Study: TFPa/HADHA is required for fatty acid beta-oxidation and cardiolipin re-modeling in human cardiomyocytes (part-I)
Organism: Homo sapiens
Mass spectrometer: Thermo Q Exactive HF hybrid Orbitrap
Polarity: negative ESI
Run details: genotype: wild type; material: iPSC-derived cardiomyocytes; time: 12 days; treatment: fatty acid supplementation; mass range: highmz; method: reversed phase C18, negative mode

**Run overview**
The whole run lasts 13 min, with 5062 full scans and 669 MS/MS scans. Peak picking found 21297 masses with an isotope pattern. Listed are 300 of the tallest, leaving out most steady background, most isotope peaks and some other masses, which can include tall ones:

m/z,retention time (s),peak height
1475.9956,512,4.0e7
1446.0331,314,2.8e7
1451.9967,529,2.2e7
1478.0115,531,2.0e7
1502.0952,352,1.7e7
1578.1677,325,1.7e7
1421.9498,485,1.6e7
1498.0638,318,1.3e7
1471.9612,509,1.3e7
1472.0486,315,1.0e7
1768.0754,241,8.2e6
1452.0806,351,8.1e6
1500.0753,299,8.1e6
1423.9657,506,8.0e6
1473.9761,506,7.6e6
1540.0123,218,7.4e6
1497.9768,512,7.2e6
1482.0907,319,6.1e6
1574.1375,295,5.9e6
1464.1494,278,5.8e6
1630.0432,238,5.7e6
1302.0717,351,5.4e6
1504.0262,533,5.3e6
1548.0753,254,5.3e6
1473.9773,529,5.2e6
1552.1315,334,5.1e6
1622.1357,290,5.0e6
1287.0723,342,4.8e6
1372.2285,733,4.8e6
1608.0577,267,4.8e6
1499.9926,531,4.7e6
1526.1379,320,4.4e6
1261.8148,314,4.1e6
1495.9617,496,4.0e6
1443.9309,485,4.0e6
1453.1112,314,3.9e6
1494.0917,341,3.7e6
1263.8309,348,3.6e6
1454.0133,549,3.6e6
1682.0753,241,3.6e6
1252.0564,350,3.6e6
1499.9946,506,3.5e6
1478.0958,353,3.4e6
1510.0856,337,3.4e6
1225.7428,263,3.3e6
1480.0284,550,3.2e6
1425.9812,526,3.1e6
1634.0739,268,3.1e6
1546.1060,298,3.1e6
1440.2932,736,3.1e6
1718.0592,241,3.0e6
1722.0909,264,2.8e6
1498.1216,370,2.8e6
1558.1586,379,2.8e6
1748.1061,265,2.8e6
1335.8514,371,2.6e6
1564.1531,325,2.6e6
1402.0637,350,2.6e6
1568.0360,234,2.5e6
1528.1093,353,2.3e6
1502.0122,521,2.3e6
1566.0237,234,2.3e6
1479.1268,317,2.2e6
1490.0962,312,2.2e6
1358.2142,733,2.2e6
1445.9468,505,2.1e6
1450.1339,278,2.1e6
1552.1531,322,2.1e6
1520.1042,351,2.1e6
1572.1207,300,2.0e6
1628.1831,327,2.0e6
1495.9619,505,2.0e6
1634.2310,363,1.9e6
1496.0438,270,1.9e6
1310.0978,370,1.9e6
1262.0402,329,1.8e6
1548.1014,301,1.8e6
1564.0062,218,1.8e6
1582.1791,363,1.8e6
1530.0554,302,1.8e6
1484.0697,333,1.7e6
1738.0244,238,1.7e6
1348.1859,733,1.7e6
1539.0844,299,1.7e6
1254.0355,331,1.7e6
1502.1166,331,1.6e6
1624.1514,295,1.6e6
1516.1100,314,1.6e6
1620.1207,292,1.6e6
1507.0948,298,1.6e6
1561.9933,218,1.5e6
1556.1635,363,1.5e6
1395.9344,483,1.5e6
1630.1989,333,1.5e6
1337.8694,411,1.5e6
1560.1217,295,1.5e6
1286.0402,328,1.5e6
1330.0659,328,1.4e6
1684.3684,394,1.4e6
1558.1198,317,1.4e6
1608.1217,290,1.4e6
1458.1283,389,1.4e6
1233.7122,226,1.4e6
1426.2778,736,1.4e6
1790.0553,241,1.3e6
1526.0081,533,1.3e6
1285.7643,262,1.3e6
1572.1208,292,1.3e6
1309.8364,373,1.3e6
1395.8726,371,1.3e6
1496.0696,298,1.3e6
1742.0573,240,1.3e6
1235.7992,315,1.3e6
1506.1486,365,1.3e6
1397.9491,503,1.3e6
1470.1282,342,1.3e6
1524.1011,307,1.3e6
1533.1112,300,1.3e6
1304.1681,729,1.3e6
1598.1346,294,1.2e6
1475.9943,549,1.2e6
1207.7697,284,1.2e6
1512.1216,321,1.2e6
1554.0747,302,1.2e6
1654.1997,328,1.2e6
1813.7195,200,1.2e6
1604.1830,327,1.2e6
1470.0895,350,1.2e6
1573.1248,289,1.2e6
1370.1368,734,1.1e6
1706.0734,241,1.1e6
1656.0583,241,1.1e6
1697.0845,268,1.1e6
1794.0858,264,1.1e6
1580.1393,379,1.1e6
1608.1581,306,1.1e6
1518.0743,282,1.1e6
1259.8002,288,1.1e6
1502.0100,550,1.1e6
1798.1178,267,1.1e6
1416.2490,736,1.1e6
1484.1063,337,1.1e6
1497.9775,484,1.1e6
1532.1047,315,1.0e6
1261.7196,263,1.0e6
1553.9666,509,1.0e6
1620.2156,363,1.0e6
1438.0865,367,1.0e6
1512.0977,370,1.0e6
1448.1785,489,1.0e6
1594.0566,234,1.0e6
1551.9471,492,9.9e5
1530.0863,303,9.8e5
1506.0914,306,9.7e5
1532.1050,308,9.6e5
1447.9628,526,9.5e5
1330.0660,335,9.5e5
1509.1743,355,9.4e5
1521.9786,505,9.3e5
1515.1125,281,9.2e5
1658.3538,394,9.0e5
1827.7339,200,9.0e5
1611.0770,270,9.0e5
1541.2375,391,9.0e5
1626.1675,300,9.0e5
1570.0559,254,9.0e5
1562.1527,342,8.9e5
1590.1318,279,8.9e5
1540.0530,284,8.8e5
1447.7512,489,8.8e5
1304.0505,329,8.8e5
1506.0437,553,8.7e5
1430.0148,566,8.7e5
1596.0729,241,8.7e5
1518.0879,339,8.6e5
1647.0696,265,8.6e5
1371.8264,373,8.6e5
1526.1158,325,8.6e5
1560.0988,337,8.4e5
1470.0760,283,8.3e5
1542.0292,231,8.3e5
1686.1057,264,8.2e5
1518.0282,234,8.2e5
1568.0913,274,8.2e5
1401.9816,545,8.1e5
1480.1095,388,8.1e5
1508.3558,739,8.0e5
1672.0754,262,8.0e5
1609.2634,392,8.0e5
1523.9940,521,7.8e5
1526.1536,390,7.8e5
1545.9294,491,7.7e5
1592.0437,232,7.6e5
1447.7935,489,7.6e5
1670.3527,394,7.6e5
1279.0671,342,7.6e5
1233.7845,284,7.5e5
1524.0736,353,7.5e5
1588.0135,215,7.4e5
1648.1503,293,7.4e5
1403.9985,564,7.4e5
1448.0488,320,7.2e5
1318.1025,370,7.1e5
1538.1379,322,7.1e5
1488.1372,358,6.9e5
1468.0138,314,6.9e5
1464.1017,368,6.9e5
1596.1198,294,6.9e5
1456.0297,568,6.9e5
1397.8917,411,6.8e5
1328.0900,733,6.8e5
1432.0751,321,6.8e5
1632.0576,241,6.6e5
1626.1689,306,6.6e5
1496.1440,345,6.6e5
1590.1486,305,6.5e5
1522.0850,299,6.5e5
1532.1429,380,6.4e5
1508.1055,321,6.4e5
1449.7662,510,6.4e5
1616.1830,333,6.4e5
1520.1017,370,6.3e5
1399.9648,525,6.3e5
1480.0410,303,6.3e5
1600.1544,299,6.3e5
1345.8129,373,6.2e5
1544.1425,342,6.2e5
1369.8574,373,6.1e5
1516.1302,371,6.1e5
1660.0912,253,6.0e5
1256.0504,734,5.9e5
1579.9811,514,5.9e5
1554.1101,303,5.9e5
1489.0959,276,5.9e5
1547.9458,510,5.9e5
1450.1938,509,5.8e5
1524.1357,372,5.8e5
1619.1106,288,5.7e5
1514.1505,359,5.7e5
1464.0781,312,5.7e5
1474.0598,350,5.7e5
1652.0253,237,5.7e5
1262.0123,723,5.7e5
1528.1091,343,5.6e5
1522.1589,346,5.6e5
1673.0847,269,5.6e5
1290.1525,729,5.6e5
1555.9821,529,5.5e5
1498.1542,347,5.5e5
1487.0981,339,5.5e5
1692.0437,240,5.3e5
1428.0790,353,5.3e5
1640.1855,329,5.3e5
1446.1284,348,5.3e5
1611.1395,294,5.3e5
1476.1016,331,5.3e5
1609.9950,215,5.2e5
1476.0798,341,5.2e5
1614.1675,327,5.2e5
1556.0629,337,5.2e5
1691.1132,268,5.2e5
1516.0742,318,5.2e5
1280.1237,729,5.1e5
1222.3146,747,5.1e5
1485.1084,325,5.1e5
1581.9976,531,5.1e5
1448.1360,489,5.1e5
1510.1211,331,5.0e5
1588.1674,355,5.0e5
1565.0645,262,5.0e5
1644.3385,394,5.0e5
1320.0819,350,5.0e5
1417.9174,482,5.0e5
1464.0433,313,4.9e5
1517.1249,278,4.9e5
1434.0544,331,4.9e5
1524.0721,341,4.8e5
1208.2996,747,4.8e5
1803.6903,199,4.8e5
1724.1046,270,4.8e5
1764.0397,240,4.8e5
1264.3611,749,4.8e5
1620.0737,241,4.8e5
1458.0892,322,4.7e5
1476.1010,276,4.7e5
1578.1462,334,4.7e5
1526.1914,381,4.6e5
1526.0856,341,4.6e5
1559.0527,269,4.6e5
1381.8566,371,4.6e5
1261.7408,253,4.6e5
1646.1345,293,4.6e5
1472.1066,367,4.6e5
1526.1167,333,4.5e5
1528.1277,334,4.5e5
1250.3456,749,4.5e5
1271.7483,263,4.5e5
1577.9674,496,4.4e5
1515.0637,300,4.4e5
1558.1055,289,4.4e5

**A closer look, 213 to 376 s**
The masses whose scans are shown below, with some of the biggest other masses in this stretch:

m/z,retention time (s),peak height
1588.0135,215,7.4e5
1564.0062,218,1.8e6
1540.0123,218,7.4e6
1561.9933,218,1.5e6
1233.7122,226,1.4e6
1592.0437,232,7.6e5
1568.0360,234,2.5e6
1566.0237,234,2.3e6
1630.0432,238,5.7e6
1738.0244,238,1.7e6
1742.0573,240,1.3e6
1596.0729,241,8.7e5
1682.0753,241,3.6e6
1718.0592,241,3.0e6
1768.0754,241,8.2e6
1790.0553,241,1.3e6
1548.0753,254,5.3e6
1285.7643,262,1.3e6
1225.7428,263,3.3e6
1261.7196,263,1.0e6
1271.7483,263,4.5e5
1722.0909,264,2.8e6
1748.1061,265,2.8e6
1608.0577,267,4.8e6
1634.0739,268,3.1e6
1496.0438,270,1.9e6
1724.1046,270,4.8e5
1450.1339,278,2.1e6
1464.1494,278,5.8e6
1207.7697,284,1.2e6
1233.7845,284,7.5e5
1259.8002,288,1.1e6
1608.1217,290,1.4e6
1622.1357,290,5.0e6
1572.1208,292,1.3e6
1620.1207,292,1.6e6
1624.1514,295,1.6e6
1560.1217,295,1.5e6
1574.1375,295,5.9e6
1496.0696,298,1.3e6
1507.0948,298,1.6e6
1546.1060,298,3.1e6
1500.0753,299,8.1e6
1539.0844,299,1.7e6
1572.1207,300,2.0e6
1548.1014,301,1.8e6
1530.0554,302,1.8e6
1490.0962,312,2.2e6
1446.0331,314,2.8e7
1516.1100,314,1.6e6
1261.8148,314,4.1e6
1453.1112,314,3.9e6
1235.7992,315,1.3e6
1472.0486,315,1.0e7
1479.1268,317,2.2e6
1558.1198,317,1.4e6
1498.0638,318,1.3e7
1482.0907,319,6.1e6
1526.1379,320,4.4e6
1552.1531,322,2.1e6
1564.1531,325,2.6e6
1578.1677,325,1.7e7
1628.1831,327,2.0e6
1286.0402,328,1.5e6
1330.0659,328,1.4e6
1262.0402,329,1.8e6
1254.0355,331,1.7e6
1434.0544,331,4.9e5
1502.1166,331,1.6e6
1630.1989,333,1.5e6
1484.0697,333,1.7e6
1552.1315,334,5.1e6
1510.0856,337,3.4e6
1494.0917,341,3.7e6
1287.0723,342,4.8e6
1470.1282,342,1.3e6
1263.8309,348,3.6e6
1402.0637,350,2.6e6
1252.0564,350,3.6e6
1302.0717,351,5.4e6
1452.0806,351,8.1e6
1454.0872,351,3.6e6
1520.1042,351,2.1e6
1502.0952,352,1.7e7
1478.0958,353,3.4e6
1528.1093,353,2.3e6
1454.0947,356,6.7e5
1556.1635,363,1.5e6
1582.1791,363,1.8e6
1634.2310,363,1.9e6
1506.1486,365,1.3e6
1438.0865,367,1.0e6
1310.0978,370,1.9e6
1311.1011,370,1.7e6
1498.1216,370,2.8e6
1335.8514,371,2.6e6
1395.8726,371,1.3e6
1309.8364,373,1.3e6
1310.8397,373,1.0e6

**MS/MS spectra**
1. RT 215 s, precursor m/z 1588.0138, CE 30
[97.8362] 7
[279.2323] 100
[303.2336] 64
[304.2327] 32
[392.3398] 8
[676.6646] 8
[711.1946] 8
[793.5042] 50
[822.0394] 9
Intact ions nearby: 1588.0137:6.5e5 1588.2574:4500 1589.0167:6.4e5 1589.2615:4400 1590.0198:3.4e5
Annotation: Tentative composition C88H149O20P2-. This ion alone may not settle the call. (p = 0.77).
Peaks:
  279.2323 = C18H31O2-
  303.2336 = C20H31O2-

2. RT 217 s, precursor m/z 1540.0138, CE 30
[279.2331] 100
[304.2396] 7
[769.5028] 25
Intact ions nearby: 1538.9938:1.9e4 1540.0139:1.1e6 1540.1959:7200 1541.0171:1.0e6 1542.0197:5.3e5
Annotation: Composition C84H149O20P2-; not identified further. (p = 0.95). Likely class: Glycerophospholipids. This ion alone may not settle the call.
Peaks:
  279.2331 = C18H31O2-

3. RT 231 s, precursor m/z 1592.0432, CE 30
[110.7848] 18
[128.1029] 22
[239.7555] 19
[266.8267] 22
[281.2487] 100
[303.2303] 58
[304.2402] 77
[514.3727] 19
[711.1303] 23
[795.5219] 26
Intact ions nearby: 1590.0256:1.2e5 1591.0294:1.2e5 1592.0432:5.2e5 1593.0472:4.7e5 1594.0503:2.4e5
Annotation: Tentative composition C88H153O20P2-. This ion alone may not settle the call.

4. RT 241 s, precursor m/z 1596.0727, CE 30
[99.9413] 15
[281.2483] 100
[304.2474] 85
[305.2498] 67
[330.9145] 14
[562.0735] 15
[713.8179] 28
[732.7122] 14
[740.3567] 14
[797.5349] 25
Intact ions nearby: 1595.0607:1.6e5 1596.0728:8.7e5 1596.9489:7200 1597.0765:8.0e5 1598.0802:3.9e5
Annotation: Tentative composition C88H157O20P2-. This ion alone may not settle the call.

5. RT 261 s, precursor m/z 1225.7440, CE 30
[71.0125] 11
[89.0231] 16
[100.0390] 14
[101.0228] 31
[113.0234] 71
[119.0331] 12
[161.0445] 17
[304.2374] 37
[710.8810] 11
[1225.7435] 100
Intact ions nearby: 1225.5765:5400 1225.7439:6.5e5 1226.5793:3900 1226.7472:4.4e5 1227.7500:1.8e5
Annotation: Composition C60H109N2O23-; not identified further.

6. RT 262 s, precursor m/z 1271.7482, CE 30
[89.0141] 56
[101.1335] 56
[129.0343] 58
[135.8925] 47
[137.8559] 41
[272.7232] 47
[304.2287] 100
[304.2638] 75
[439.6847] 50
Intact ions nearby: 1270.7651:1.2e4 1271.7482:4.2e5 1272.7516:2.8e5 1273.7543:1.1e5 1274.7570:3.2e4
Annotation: Elutes with scan 5, and together they fit one molecule, C60H110N2O23, as [M-H]- there and [M+HCOO]- here. That would make the ion C61H111N2O25-.
Peaks:
  101.1335 = C7H17-
  129.0343 = C9H5O-
  304.2287 = C19H30NO2-
  304.2638 = C20H34NO-

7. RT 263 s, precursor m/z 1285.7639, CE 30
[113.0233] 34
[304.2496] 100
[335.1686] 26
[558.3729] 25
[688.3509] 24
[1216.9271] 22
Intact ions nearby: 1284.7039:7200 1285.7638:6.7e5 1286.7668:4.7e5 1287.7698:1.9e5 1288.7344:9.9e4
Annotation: Elutes with scan 5, and the two masses fit one molecule, C60H110N2O23, as [M-H]- there and [M+CH3COO]- here. So this ion is probably C62H113N2O25-.
Peaks:
  304.2496 = C16H34NO4-
  335.1686 = C25H21N-•
Structure candidates, most likely first:
  8% GA1 d20:1/15:0, CCCCCCCCCCCCCCCC=CC(O)C(COC1OC(CO)C(OC2OC(CO)C(OC3OC(CO)C(O)C(OC4OC(CO)C(O)C(O)C4O)C3NC(C)=O)C(O)C2O)C(O)C1O)NC(=O)CCCCCCCCCCCCCC as [M+HCOO]-
  4% GA1 d18:1/17:0, CCCCCCCCCCCCCC=CC(O)C(COC1OC(CO)C(OC2OC(CO)C(OC3OC(CO)C(O)C(OC4OC(CO)C(O)C(O)C4O)C3NC(C)=O)C(O)C2O)C(O)C1O)NC(=O)CCCCCCCCCCCCCCCC as [M+HCOO]-
  3% Gb4Cer d18:1/16:0, CCCCCCCCCCCCCC=CC(O)C(COC1OC(CO)C(OC2OC(CO)C(OC3OC(CO)C(O)C(OC4OC(CO)C(O)C(O)C4NC(C)=O)C3O)C(O)C2O)C(O)C1O)NC(=O)CCCCCCCCCCCCCCC as [M+CH3COO]-
  85% something else

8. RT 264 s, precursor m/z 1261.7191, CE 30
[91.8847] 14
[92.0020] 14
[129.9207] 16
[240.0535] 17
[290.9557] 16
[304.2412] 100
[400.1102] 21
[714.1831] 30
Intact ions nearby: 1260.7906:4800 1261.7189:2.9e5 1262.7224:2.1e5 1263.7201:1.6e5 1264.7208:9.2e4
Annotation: Comes out with scan 5, and together they fit one molecule, C60H110N2O23, as [M-H]- there and [M+Cl]- here. Tentatively GA1 d18:1/16:0, CCCCCCCCCCCCCC=CC(O)C(COC1OC(CO)C(OC2OC(CO)C(OC3OC(CO)C(O)C(OC4OC(CO)C(O)C(O)C4O)C3NC(C)=O)C(O)C2O)C(O)C1O)NC(=O)CCCCCCCCCCCCCCC or a related isomer (C60H110N2O23, [M+Cl]-). (p = 0.52). Likely class: Sphingolipids. This ion alone may not settle the call.
Peaks:
  92.0020 = C4N2O-•
  240.0535 = C13H8N2O3-•
  290.9557 = C9H4ClO9-
  304.2412 = C17H35ClNO-

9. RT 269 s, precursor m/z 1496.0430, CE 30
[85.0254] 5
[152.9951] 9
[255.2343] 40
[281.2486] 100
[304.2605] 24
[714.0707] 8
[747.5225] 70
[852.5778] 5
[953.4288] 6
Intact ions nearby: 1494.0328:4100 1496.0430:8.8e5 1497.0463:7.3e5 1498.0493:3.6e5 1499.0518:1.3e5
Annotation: Tentative composition C80H153O20P2-.
Peaks:
  152.9951 = C3H6O5P-
  281.2486 = C18H33O2-

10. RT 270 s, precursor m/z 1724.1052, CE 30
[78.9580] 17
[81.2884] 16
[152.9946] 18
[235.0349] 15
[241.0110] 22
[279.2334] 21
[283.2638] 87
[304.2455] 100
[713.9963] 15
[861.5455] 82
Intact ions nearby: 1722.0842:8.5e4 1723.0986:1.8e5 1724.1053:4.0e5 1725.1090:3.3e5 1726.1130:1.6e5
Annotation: Lipid PI 36:2 (C45H83O13P, [2M-H]-); chains and positions are not fixed. This ion alone may not settle the call. (p = 0.92).
Peaks:
  241.0110 = C6H10O8P-
  279.2334 = C18H31O2-
  283.2638 = C18H35O2-

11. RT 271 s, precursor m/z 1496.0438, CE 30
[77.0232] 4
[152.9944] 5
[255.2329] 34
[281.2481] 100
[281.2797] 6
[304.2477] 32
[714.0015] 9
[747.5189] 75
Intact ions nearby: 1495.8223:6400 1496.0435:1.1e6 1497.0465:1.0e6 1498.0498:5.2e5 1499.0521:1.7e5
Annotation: Composition C80H153O20P2-; not identified further. (p = 0.94). Likely class: Glycerophospholipids. This ion alone may not settle the call.
Peaks:
  255.2329 = C16H31O2-
  281.2481 = C18H33O2-

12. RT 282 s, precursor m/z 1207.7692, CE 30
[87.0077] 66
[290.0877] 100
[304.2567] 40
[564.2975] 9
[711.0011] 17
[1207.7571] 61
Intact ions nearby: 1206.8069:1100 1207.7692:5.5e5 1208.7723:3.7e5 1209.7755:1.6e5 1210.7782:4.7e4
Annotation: Tentative composition C61H111N2O21-. A better scan would help confirm this.

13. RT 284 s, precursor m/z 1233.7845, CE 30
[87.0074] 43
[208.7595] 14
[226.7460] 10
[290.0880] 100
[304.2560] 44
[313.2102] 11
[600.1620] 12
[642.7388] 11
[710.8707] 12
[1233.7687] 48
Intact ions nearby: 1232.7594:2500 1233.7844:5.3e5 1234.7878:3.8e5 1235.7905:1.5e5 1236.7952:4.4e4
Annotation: Tentative composition C63H113N2O21-. A better scan would help confirm this.

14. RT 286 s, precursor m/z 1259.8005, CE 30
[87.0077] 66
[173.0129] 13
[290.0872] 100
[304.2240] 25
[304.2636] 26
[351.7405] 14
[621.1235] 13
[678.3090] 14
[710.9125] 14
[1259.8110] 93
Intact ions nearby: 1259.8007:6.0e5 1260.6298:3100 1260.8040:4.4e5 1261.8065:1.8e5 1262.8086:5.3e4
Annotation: Tentative composition C65H115N2O21-. (p = 0.65).
Peaks:
  290.0872 = C11H16NO8-
  304.2636 = C20H34NO-
  1259.8110 = C65H115N2O21- precursor

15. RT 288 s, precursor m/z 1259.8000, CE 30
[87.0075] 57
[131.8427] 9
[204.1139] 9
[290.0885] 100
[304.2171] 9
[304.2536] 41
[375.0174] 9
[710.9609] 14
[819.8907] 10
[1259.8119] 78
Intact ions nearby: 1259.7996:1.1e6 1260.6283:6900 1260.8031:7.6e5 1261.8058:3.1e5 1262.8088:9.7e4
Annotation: Tentative composition C65H115N2O21-.

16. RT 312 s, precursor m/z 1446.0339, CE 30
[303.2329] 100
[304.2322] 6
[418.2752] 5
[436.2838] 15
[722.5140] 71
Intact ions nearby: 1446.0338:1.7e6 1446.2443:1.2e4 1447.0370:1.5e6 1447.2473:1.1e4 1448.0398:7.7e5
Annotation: Tentative composition C82H147N2O14P2-. (p = 0.86). Likely class: Glycerophospholipids. This ion alone may not settle the call.
Peaks:
  303.2329 = C20H31O2-
  418.2752 = C28H36NO2-

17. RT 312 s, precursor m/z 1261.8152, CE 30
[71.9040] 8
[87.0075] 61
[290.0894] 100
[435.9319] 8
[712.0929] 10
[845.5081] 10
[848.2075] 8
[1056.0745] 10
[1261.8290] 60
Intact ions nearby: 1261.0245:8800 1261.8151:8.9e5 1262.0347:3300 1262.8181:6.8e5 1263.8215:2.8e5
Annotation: Ion C65H117N2O21-, likely [M-H]- of C65H118N2O21; structure open. (p = 0.75). Likely class: Sphingolipids.
Peaks:
  290.0894 = C11H16NO8-
  845.5081 = C40H77O18-
  1261.8290 = C65H117N2O21- precursor
Structure candidates for C65H118N2O21 [M-H]-, most likely first:
  43% GM3 d18:1/24:1, CCCCCCCCC=CCCCCCCCCCCCCCC(=O)NC(COC1OC(CO)C(OC2OC(CO)C(O)C(OC3(C(=O)O)CC(O)C(NC(C)=O)C(C(O)C(O)CO)O3)C2O)C(O)C1O)C(O)C=CCCCCCCCCCCCCC
  7% GM3 d20:1/22:1, CCCCCCCCC=CCCCCCCCCCCCC(=O)NC(COC1OC(CO)C(OC2OC(CO)C(O)C(OC3(C(=O)O)CC(O)C(NC(C)=O)C(C(O)C(O)CO)O3)C2O)C(O)C1O)C(O)C=CCCCCCCCCCCCCCCC
  5% GM3 d20:0/22:2, CCCCCC=CCC=CCCCCCCCCCCCC(=O)NC(COC1OC(CO)C(OC2OC(CO)C(O)C(OC3(C(=O)O)CC(O)C(NC(C)=O)C(C(O)C(O)CO)O3)C2O)C(O)C1O)C(O)CCCCCCCCCCCCCCCCC
  3% CCCCCCCCCC=CCCCCCCCCCCCCC(=O)NC(COC1OC(CO)C(OC2OC(CO)C(O)C(OC3(C(=O)O)CC(O)C(NC(C)=O)C(C(O)C(O)CO)O3)C2O)C(O)C1O)C(O)C=CCCCCCCCCCCCCC
  42% something else

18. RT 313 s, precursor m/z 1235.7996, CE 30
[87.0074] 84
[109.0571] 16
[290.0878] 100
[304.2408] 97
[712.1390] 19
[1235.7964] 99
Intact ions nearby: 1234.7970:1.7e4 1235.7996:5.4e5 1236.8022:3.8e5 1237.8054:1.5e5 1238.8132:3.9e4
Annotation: Ion C63H115N2O21-, likely [M-H]- of C63H116N2O21; structure open. (p = 0.70).
Peaks:
  290.0878 = C11H16NO8-
  304.2408 = C20H32O2-•
  1235.7964 = C63H115N2O21- precursor
Structure candidates for C63H116N2O21 [M-H]-, most likely first:
  6% GM3 d18:1/22:0, CCCCCCCCCCCCCC=CC(O)C(COC1OC(CO)C(OC2OC(CO)C(O)C(OC3(C(=O)O)CC(O)C(NC(C)=O)C(C(O)C(O)CO)O3)C2O)C(O)C1O)NC(=O)CCCCCCCCCCCCCCCCCCCCC
  6% GM3 d20:0/20:1, CCCCCCCCC=CCCCCCCCCCC(=O)NC(COC1OC(CO)C(OC2OC(CO)C(O)C(OC3(C(=O)O)CC(O)C(NC(C)=O)C(C(O)C(O)CO)O3)C2O)C(O)C1O)C(O)CCCCCCCCCCCCCCCCC
  88% something else

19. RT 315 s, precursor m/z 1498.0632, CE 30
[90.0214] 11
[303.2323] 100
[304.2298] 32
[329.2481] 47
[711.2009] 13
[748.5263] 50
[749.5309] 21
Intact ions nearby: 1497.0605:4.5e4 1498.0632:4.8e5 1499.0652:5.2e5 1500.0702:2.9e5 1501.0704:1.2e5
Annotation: Tentative composition C86H151N2O14P2-. (p = 0.89). Likely class: Glycerophospholipids. This ion alone may not settle the call.
Peaks:
  303.2323 = C20H31O2-

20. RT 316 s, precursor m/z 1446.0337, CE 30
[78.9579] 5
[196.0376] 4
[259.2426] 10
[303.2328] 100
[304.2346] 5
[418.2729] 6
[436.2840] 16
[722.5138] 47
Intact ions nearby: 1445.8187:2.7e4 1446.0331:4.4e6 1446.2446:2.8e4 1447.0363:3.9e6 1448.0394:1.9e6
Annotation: Composition C82H147N2O14P2-; not identified further. (p = 0.94). Likely class: Glycerophospholipids. This ion alone may not settle the call.
Peaks:
  196.0376 = C5H11NO5P-
  259.2426 = C19H31-
  303.2328 = C20H31O2-
  418.2729 = C21H41NO5P-

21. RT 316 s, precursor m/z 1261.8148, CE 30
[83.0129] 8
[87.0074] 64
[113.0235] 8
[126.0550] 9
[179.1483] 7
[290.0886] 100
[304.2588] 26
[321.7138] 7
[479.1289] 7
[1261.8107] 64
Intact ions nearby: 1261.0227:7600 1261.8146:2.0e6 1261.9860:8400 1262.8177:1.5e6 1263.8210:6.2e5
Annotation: Ion C65H117N2O21-, likely [M-H]- of C65H118N2O21; structure open. A better scan would help confirm this. (p = 0.71).
Peaks:
  83.0129 = C4H3O2-
  113.0235 = C5H5O3-
  290.0886 = C11H16NO8-
  1261.8107 = C65H117N2O21- precursor
Structure candidates for C65H118N2O21 [M-H]-, most likely first:
  29% GM3 d18:1/24:1, CCCCCCCCC=CCCCCCCCCCCCCCC(=O)NC(COC1OC(CO)C(OC2OC(CO)C(O)C(OC3(C(=O)O)CC(O)C(NC(C)=O)C(C(O)C(O)CO)O3)C2O)C(O)C1O)C(O)C=CCCCCCCCCCCCCC
  3% GM3 d20:1/22:1, CCCCCCCCC=CCCCCCCCCCCCC(=O)NC(COC1OC(CO)C(OC2OC(CO)C(O)C(OC3(C(=O)O)CC(O)C(NC(C)=O)C(C(O)C(O)CO)O3)C2O)C(O)C1O)C(O)C=CCCCCCCCCCCCCCCC
  3% GM3 d20:0/22:2, CCCCCC=CCC=CCCCCCCCCCCCC(=O)NC(COC1OC(CO)C(OC2OC(CO)C(O)C(OC3(C(=O)O)CC(O)C(NC(C)=O)C(C(O)C(O)CO)O3)C2O)C(O)C1O)C(O)CCCCCCCCCCCCCCCCC
  65% something else

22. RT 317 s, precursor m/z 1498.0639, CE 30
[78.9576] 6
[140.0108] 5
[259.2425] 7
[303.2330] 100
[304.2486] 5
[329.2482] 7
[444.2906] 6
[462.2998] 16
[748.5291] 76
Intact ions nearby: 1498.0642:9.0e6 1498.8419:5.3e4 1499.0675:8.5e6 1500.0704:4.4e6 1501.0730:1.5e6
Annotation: Tentative composition C86H151N2O14P2-. (p = 0.84). Likely class: Glycerophospholipids. This ion alone may not settle the call.
Peaks:
  259.2425 = C19H31-
  303.2330 = C20H31O2-
  304.2486 = C16H34NO4-
  444.2906 = C30H38NO2-

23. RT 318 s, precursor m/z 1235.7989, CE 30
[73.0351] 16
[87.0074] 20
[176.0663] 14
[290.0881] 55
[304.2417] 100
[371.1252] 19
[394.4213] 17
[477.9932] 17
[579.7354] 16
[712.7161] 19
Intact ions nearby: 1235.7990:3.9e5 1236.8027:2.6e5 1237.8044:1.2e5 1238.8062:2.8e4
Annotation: Tentative composition C63H115N2O21-. (p = 0.71).
Peaks:
  290.0881 = C11H16NO8-
  304.2417 = C20H32O2-•
  371.1252 = C19H19N2O6-
Structure candidates for C63H116N2O21 [M-H]-, most likely first:
  6% GM3 d18:1/22:0, CCCCCCCCCCCCCC=CC(O)C(COC1OC(CO)C(OC2OC(CO)C(O)C(OC3(C(=O)O)CC(O)C(NC(C)=O)C(C(O)C(O)CO)O3)C2O)C(O)C1O)NC(=O)CCCCCCCCCCCCCCCCCCCCC
  6% GM3 d20:0/20:1, CCCCCCCCC=CCCCCCCCCCC(=O)NC(COC1OC(CO)C(OC2OC(CO)C(O)C(OC3(C(=O)O)CC(O)C(NC(C)=O)C(C(O)C(O)CO)O3)C2O)C(O)C1O)C(O)CCCCCCCCCCCCCCCCC
  88% something else

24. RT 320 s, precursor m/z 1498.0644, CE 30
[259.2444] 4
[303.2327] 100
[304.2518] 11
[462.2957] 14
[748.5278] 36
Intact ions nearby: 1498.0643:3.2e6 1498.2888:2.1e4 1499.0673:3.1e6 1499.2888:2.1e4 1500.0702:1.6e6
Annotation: Tentative composition C86H151N2O14P2-. This ion alone may not settle the call. (p = 0.81).
Peaks:
  303.2327 = C20H31O2-
  304.2518 = C19H32N2O-•

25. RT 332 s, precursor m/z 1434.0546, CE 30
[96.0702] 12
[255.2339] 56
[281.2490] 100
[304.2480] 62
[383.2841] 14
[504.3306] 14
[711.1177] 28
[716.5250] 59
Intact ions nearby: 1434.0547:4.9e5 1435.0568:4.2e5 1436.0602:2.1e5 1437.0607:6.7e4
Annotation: Composition C78H151N2O16P2-; not identified further. (p = 0.93). Likely class: Glycerophospholipids. This ion alone may not settle the call.
Peaks:
  255.2339 = C16H31O2-
  281.2490 = C18H33O2-
  304.2480 = C16H34NO4-

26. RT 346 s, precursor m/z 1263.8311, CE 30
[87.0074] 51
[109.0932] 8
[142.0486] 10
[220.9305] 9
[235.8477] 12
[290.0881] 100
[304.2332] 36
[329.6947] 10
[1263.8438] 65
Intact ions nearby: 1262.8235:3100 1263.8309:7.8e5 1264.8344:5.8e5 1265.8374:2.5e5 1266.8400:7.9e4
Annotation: Ion C65H119N2O21-, likely [M-H]- of C65H120N2O21; structure open. (p = 0.86). Likely class: Sphingolipids. A better scan would help confirm this.
Peaks:
  290.0881 = C11H16NO8-
  1263.8438 = C65H119N2O21- precursor
Structure candidates for C65H120N2O21 [M-H]-, most likely first:
  23% GM3 d18:1/24:0, CCCCCCCCCCCCCC=CC(O)C(COC1OC(CO)C(OC2OC(CO)C(O)C(OC3(C(=O)O)CC(O)C(NC(C)=O)C(C(O)C(O)CO)O3)C2O)C(O)C1O)NC(=O)CCCCCCCCCCCCCCCCCCCCCCC
  8% GM3 d20:1/22:0, CCCCCCCCCCCCCCCC=CC(O)C(COC1OC(CO)C(OC2OC(CO)C(O)C(OC3(C(=O)O)CC(O)C(NC(C)=O)C(C(O)C(O)CO)O3)C2O)C(O)C1O)NC(=O)CCCCCCCCCCCCCCCCCCCCC
  69% something else

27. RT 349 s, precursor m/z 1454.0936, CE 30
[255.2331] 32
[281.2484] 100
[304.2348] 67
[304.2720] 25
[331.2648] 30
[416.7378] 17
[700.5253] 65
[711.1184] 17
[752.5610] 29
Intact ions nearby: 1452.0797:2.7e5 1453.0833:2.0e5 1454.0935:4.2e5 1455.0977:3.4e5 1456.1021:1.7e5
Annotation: Tentative composition C82H155N2O14P2-. This ion alone may not settle the call.

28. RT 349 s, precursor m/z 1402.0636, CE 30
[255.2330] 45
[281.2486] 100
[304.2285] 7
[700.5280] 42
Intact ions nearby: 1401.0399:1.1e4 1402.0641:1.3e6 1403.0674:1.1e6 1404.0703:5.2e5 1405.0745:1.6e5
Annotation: Composition C78H151N2O14P2-; not identified further. (p = 0.96). Likely class: Glycerophospholipids. This ion alone may not settle the call.
Peaks:
  255.2330 = C16H31O2-
  281.2486 = C18H33O2-
  304.2285 = C19H30NO2-

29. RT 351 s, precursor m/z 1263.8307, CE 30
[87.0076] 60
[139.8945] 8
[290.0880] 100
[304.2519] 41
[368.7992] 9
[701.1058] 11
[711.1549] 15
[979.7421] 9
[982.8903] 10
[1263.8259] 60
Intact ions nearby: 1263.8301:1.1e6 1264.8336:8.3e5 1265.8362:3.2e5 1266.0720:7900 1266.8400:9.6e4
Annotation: Tentative composition C65H119N2O21-. (p = 0.71).
Peaks:
  290.0880 = C11H16NO8-
  304.2519 = C19H32N2O-•
  1263.8259 = C65H119N2O21- precursor
Structure candidates for C65H120N2O21 [M-H]-, most likely first:
  7% GM3 d18:1/24:0, CCCCCCCCCCCCCC=CC(O)C(COC1OC(CO)C(OC2OC(CO)C(O)C(OC3(C(=O)O)CC(O)C(NC(C)=O)C(C(O)C(O)CO)O3)C2O)C(O)C1O)NC(=O)CCCCCCCCCCCCCCCCCCCCCCC
  5% GM3 d20:1/22:0, CCCCCCCCCCCCCCCC=CC(O)C(COC1OC(CO)C(OC2OC(CO)C(O)C(OC3(C(=O)O)CC(O)C(NC(C)=O)C(C(O)C(O)CO)O3)C2O)C(O)C1O)NC(=O)CCCCCCCCCCCCCCCCCCCCC
  88% something else

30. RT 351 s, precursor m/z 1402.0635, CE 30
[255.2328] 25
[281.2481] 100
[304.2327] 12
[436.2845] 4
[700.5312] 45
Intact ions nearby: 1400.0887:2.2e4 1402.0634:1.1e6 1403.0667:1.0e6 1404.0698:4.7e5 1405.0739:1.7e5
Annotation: Probably PE O-34:2, C39H76NO7P, as [2M-H]-. This ion alone may not settle the call. (p = 0.86).
Peaks:
  255.2328 = C16H31O2-
  281.2481 = C18H33O2-

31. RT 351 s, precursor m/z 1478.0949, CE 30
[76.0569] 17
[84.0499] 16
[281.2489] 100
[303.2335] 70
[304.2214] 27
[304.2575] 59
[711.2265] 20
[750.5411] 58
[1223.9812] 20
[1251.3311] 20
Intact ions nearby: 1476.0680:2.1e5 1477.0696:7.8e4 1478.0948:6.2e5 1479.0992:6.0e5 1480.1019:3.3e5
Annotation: Composition C84H155N2O14P2-; not identified further. This ion alone may not settle the call. Much of the strong signal is not assigned to this ion.

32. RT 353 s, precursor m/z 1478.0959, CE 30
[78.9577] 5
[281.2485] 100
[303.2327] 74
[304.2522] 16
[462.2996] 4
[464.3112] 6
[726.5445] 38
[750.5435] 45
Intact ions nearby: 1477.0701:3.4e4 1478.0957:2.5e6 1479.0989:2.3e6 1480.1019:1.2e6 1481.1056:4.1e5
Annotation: Tentative composition C84H155N2O14P2-. This ion alone may not settle the call. (p = 0.86).
Peaks:
  281.2485 = C18H33O2-
  303.2327 = C20H31O2-

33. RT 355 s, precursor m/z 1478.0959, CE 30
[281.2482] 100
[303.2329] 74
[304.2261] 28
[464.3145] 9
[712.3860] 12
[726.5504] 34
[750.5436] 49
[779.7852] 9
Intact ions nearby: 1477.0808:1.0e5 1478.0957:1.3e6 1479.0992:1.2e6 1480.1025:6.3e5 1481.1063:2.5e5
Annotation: Tentative composition C84H155N2O14P2-.
Peaks:
  281.2482 = C18H33O2-
  303.2329 = C20H31O2-
  464.3145 = C23H47NO6P-

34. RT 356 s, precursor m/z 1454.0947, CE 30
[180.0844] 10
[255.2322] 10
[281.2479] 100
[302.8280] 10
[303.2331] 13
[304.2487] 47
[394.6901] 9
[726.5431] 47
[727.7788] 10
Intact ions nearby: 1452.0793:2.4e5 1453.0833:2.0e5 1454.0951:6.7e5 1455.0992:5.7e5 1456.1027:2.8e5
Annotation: Composition C82H155N2O14P2-; not identified further. (p = 0.95). Likely class: Glycerophospholipids. This ion alone may not settle the call.
Peaks:
  255.2322 = C16H31O2-
  281.2479 = C18H33O2-
  303.2331 = C20H31O2-
  304.2487 = C16H34NO4-

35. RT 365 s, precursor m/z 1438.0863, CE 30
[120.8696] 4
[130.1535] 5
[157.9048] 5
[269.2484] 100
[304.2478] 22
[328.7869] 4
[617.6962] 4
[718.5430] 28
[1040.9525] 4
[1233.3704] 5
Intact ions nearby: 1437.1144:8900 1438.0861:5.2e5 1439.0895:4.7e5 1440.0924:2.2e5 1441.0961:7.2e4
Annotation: Probably PE 34:0, C39H78NO8P, as [2M-H]-. This ion alone may not settle the call. (p = 0.87).
Peaks:
  269.2484 = C17H33O2-
  304.2478 = C16H34NO4-
  1040.9525 = C67H127NO4P-

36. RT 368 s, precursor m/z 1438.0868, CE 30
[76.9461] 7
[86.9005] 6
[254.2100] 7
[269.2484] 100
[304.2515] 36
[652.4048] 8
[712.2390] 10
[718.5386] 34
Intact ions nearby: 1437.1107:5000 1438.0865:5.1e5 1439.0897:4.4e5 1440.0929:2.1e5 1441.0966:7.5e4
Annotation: Composition C78H155N2O16P2-; not identified further. (p = 0.93). Likely class: Glycerophospholipids. This ion alone may not settle the call.
Peaks:
  269.2484 = C17H33O2-
  304.2515 = C19H32N2O-•

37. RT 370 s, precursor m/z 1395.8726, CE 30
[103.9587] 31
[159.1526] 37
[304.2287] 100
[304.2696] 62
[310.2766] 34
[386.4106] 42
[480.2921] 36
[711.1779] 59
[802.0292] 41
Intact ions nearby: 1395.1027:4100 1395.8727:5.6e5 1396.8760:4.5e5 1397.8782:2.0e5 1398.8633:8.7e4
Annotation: Tentative composition C70H127N2O25-. This ion alone may not settle the call. Much of the strong signal is not assigned to this ion.

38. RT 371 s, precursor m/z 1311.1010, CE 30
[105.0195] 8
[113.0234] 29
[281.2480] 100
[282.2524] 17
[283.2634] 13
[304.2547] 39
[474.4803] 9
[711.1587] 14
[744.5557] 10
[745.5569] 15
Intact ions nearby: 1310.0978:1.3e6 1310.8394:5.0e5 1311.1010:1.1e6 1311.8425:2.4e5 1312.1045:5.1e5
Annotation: Unknown.

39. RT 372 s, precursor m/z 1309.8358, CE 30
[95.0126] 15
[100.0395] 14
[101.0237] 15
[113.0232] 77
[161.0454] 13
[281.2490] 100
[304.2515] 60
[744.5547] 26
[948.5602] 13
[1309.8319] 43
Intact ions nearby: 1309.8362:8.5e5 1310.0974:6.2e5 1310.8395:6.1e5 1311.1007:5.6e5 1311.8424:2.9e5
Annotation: Tentative composition C66H121N2O23-. (p = 0.60).
Peaks:
  100.0395 = C4H6NO2-
  101.0237 = C4H5O3-
  161.0454 = C6H9O5-
  281.2490 = C18H33O2-
  304.2515 = C19H32N2O-•
  1309.8319 = C66H121N2O23- precursor

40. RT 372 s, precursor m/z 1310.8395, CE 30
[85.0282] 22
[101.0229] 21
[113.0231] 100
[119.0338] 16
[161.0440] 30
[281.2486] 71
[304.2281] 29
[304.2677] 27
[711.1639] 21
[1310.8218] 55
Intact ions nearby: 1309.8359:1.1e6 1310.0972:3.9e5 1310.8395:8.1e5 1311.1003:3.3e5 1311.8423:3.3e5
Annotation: Tentative composition C66H121N2O23-. What was isolated is the M+1 isotope of that ion.

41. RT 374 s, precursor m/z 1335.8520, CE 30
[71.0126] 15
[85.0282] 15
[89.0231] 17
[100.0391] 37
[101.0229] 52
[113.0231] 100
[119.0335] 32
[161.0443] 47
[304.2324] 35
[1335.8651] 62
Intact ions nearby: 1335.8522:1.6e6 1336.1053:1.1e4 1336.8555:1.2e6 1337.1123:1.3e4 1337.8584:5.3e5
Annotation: Comes out with scan 37, and together they fit one molecule, C68H124N2O23, as [M+CH3COO]- there and [M-H]- here. That would make the ion C68H123N2O23-.

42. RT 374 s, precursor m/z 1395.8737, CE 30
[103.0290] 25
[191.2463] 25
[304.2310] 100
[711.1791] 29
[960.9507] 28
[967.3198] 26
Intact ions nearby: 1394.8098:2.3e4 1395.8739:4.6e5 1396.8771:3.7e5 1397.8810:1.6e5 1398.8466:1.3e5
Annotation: Tentative composition C70H127N2O25-. This ion alone may not settle the call.

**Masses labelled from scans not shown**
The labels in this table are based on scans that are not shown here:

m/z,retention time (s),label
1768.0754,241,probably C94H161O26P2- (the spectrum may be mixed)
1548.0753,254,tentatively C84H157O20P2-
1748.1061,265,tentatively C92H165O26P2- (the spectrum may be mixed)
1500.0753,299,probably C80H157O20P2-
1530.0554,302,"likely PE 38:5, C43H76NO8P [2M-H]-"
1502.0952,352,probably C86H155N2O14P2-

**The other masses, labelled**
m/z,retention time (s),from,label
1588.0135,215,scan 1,tentatively C88H149O20P2-
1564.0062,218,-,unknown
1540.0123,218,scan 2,probably C84H149O20P2-
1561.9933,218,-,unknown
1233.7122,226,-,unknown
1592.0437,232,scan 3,tentatively C88H153O20P2-
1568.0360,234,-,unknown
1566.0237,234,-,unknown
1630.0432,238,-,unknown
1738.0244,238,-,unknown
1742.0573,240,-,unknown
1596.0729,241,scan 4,tentatively C88H157O20P2-
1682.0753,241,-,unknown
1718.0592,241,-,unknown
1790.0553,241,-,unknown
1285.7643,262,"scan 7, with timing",probably [M+CH3COO]- of the molecule that gives 1261.7196 (tentatively GA1 d18:1/16:0 or an isomer)
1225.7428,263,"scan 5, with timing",probably [M-H]- of the molecule that gives 1261.7196 (tentatively GA1 d18:1/16:0 or an isomer)
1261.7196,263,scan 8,"tentatively GA1 d18:1/16:0 or an isomer, C60H110N2O23 [M+Cl]-"
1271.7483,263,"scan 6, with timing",probably [M+HCOO]- of the molecule that gives 1261.7196 (tentatively GA1 d18:1/16:0 or an isomer)
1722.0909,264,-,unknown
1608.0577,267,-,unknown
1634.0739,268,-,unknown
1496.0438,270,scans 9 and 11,tentatively C80H153O20P2-
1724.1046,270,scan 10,"likely PI 36:2, C45H83O13P [2M-H]-"
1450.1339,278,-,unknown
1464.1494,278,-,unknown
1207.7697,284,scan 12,tentatively C61H111N2O21-
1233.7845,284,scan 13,tentatively C63H113N2O21-
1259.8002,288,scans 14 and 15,tentatively C65H115N2O21-
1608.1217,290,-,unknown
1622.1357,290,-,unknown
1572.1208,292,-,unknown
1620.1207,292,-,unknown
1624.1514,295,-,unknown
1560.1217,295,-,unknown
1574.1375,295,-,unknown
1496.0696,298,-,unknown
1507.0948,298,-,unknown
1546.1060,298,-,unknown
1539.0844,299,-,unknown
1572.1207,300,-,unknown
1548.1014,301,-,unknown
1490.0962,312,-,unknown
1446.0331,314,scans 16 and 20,tentatively C82H147N2O14P2-
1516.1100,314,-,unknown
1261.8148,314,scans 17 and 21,probably C65H118N2O21 [M-H]-
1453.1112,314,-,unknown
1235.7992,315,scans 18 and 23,probably C63H116N2O21 [M-H]-
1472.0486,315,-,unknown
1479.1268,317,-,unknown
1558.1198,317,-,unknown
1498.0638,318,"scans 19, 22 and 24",tentatively C86H151N2O14P2-
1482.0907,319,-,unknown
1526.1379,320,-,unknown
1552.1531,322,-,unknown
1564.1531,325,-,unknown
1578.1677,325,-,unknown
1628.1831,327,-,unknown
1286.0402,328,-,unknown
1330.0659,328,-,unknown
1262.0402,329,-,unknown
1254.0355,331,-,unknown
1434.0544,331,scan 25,probably C78H151N2O16P2-
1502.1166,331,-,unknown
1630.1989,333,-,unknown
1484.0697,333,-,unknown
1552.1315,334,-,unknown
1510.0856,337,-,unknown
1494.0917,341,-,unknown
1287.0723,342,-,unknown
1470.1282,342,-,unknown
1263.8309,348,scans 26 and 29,probably C65H120N2O21 [M-H]-
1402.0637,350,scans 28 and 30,"likely PE O-34:2, C39H76NO7P [2M-H]-"
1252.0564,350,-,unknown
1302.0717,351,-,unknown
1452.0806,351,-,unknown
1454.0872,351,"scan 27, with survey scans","probably an isotope peak of 1452.0806, and not the ion that its scan alone suggests"
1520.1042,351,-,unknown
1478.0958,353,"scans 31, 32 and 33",probably C84H155N2O14P2- (the spectrum may be mixed)
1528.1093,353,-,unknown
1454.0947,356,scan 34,probably C82H155N2O14P2-
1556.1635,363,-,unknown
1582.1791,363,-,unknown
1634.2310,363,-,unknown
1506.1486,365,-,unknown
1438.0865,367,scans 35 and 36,"likely PE 34:0, C39H78NO8P [2M-H]-"
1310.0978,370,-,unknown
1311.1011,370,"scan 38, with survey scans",probably an isotope peak of 1310.0978
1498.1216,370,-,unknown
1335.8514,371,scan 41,tentatively C68H123N2O23-
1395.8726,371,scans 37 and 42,tentatively C70H127N2O25- (the spectrum may be mixed)
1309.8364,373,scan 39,tentatively C66H121N2O23-
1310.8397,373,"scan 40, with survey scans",probably an isotope peak of 1309.8364

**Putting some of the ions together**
- At 263 s, 4 masses probably come from one molecule, tentatively GA1 d18:1/16:0 or an isomer (C60H110N2O23): 1261.7196 [M+Cl]-, 1225.7428 [M-H]-, 1271.7483 [M+HCOO]- and 1285.7643 [M+CH3COO]-.